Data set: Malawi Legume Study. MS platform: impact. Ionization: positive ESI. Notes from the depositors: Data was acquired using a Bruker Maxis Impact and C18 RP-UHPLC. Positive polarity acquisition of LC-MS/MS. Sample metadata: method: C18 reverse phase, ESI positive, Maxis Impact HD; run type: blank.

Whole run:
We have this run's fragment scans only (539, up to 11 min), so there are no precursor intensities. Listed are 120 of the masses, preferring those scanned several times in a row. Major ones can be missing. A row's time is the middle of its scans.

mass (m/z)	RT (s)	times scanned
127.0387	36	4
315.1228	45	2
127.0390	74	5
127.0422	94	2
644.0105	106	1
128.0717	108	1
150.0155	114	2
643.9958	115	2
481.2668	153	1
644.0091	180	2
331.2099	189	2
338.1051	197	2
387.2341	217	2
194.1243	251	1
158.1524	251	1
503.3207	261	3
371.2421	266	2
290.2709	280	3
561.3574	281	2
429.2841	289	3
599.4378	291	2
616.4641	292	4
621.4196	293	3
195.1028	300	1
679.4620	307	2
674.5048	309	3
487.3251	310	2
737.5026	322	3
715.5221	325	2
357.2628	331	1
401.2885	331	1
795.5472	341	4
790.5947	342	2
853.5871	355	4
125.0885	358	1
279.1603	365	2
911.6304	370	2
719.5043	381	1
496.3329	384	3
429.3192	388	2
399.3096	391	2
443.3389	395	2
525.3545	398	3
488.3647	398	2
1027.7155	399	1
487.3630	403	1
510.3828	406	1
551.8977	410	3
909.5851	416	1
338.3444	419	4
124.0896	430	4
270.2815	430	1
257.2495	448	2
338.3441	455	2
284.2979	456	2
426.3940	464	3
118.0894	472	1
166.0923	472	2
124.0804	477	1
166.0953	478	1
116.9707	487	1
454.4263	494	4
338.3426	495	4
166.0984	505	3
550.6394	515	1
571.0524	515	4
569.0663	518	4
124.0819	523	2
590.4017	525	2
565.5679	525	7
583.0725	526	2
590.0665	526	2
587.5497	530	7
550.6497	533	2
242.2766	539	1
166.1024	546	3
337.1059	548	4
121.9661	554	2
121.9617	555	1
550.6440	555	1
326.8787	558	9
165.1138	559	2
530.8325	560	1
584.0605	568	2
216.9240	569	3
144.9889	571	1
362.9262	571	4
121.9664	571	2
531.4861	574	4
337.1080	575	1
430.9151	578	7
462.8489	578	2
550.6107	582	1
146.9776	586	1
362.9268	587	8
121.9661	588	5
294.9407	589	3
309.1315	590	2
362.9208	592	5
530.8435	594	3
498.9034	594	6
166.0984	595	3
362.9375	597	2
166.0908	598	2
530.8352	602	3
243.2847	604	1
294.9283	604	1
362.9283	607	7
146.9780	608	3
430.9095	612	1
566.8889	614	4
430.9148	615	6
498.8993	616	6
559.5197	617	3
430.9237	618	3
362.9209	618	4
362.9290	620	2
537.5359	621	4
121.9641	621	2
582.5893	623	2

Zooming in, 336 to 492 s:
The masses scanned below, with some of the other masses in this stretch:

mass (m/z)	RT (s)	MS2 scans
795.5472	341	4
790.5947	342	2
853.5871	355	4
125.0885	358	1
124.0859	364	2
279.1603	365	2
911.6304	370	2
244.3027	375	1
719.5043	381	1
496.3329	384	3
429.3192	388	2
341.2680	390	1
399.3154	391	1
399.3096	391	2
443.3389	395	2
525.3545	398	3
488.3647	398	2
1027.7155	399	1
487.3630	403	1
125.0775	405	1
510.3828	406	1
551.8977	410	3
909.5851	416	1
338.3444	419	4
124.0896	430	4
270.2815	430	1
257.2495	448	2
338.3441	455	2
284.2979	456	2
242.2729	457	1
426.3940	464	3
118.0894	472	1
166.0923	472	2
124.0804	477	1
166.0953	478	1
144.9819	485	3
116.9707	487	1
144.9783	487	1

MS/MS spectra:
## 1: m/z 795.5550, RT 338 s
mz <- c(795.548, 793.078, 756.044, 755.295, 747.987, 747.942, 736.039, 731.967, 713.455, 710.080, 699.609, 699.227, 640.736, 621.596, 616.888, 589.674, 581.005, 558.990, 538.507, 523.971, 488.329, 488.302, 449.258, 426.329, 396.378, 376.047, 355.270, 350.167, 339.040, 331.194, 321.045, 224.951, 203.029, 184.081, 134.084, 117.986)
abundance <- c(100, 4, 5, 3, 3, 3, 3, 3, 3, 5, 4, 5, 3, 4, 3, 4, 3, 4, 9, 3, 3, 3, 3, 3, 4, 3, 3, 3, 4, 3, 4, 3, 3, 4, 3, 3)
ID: Tentative composition C43H81NaO9P+. This ion alone may not settle the call.

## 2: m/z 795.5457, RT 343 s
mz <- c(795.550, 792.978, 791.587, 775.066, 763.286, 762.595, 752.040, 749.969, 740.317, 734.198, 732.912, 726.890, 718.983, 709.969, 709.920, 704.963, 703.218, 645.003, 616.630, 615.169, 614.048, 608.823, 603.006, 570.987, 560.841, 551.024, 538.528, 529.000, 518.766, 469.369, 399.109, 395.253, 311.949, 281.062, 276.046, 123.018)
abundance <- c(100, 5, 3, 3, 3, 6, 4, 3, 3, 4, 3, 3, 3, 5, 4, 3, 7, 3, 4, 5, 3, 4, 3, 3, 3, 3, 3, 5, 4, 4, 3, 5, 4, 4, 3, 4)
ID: Tentative composition C39H80NaO14+. This ion alone may not settle the call.

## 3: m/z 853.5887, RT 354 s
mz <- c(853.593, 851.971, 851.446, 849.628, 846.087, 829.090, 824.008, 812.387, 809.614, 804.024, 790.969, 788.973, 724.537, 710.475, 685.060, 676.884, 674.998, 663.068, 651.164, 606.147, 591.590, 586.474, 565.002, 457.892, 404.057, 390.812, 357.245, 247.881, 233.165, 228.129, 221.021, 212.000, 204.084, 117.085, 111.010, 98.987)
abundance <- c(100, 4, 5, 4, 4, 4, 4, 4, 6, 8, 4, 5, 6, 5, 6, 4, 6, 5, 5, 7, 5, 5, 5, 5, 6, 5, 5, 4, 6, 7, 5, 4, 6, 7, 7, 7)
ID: Tentative composition C42H86NaO15+. This ion alone may not settle the call.

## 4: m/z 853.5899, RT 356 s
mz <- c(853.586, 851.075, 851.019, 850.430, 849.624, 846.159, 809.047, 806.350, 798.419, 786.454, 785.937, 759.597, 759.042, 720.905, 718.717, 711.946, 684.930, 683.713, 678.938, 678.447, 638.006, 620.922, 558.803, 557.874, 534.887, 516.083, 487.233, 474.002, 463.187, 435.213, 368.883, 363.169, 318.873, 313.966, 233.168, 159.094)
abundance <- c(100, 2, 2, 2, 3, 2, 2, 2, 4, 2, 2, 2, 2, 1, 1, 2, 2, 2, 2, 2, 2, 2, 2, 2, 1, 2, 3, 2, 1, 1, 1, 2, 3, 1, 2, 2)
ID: Ion formula C42H86NaO15+; adduct and structure open. This ion alone may not settle the call.

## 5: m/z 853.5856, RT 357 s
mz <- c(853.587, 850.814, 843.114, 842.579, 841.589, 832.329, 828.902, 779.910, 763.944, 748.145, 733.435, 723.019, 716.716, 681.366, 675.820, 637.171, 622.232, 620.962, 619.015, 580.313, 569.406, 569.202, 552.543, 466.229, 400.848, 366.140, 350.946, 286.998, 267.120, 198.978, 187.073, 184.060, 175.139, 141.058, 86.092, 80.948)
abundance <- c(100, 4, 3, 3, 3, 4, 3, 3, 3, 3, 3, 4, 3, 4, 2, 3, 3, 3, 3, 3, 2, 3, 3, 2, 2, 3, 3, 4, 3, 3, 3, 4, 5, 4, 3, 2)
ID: Ion formula C42H86NaO15+; adduct and structure open. This ion alone may not settle the call.

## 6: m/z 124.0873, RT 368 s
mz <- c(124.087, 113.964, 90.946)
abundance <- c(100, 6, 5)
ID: Tentative composition C6H10N3+. This scan alone may not settle the call.

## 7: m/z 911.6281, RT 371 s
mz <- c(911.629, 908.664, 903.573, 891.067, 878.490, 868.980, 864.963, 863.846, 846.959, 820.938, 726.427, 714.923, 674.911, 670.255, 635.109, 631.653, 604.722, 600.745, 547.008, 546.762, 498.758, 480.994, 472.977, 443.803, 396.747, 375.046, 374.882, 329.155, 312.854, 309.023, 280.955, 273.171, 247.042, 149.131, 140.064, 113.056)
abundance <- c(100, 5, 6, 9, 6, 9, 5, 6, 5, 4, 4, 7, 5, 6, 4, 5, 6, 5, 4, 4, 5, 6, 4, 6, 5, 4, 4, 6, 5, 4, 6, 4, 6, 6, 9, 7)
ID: Tentative composition C45H92NaO16+. This ion alone may not settle the call.

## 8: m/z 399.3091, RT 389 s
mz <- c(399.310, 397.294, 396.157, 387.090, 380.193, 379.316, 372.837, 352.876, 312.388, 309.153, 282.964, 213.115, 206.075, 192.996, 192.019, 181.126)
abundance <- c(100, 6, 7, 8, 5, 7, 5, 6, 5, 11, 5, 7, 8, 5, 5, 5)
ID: Tentative composition C21H44NaO5+. This ion alone may not settle the call.

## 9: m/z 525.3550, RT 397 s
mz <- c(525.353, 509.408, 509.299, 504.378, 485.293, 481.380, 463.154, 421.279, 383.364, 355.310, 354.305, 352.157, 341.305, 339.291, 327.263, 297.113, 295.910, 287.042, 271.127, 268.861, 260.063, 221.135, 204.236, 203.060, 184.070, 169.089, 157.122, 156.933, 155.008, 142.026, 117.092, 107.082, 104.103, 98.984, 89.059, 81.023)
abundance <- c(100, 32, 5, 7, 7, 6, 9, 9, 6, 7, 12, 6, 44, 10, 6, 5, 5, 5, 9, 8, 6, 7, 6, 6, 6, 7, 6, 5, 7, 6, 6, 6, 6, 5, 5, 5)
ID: Tentative composition C31H50NaO5+. This ion alone may not settle the call.

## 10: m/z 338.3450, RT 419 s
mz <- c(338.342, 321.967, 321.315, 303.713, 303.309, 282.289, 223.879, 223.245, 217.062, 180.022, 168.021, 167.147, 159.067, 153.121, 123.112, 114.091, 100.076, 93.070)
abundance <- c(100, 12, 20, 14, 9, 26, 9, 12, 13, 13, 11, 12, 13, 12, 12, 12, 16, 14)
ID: Tentative composition C22H44NO+. This scan alone may not settle the call.

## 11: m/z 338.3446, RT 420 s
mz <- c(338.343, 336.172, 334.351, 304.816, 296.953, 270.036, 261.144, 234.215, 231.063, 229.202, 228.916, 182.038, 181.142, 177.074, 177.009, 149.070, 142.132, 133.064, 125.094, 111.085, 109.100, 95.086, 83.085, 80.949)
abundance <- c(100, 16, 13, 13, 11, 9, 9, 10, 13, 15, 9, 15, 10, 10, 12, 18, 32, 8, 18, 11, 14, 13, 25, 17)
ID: Tentative composition C22H44NO+. This scan alone may not settle the call.

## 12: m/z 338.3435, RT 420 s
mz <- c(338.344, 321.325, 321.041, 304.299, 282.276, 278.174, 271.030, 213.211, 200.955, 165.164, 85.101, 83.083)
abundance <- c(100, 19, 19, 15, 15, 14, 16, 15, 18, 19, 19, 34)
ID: Ion formula C22H44NO+; adduct and structure open. This scan alone may not settle the call.

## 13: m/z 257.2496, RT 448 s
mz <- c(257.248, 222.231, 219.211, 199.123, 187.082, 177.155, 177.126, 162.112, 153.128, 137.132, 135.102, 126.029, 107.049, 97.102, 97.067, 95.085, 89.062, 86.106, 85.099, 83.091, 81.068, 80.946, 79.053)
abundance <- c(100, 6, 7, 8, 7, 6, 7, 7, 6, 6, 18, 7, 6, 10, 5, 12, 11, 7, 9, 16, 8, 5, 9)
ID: Ion formula C16H33O2+; adduct and structure open. This scan alone may not settle the call.

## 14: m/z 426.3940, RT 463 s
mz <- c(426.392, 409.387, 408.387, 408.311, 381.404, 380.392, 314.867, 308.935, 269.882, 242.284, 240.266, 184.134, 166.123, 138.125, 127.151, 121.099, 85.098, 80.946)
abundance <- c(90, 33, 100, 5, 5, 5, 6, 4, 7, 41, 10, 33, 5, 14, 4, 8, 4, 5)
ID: Ion formula C26H52NO3+; adduct and structure open. This scan alone may not settle the call. Confidence 0.96.
Peak assignments:
  166.123 C10H16NO+
  184.134 C10H18NO2+
  242.284 C16H36N+
  408.387 C26H50NO2+ (H2O lost)
  426.392 precursor

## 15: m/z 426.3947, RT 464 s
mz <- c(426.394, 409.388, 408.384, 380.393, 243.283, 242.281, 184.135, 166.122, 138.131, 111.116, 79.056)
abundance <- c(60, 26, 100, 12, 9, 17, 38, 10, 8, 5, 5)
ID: Ion formula C26H52NO3+; adduct and structure open. This scan alone may not settle the call. Confidence 0.96.
Peak assignments:
  111.116 C8H15+
  166.122 C10H16NO+
  408.384 C26H50NO2+ (H2O lost)
  426.394 precursor

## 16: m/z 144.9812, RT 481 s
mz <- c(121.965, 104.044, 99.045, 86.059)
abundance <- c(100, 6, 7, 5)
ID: Tentative composition C2H7ClO3P+. Some main peaks are unassigned, so the spectrum may be mixed.

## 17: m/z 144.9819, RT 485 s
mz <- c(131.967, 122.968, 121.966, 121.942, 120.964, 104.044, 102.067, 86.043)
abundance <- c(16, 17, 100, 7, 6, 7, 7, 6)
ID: Likely inorganic or metal-containing ion. Confidence 0.80.

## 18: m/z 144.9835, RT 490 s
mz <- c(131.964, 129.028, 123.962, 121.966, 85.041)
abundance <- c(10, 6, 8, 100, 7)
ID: Tentative composition C5H2N2NaS+. This spectrum alone may not be enough to confirm it. Some main peaks are unassigned, so the spectrum may be mixed.

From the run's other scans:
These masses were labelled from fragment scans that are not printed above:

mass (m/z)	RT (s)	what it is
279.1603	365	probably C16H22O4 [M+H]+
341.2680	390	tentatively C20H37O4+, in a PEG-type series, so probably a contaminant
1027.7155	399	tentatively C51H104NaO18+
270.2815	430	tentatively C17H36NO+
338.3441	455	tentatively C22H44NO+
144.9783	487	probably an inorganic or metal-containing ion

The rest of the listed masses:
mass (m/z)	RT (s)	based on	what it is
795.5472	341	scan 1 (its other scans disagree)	tentatively C43H81NaO9P+
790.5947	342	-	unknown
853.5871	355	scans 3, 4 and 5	tentatively C42H86NaO15+
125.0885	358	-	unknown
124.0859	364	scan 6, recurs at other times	tentatively C6H10N3+ (perhaps background, or a peak's tail)
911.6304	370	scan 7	tentatively C45H92NaO16+
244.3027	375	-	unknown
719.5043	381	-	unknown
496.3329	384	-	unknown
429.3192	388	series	likely a PEG-type polymer or detergent, one of a series 44.026 Da apart in neutral mass
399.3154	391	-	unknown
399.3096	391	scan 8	tentatively C21H44NaO5+
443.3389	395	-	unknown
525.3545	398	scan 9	tentatively C31H50NaO5+
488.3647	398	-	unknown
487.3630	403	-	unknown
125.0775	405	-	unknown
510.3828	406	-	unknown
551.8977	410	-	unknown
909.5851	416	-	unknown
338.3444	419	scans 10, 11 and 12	tentatively C22H44NO+
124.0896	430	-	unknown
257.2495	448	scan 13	probably C16H33O2+
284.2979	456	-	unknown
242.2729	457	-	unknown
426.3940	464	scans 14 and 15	probably C26H52NO3+
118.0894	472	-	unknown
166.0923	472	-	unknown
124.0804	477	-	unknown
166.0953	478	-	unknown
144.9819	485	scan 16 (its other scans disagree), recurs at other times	tentatively C2H7ClO3P+ (the spectrum may be mixed) (perhaps background, or a peak's tail)
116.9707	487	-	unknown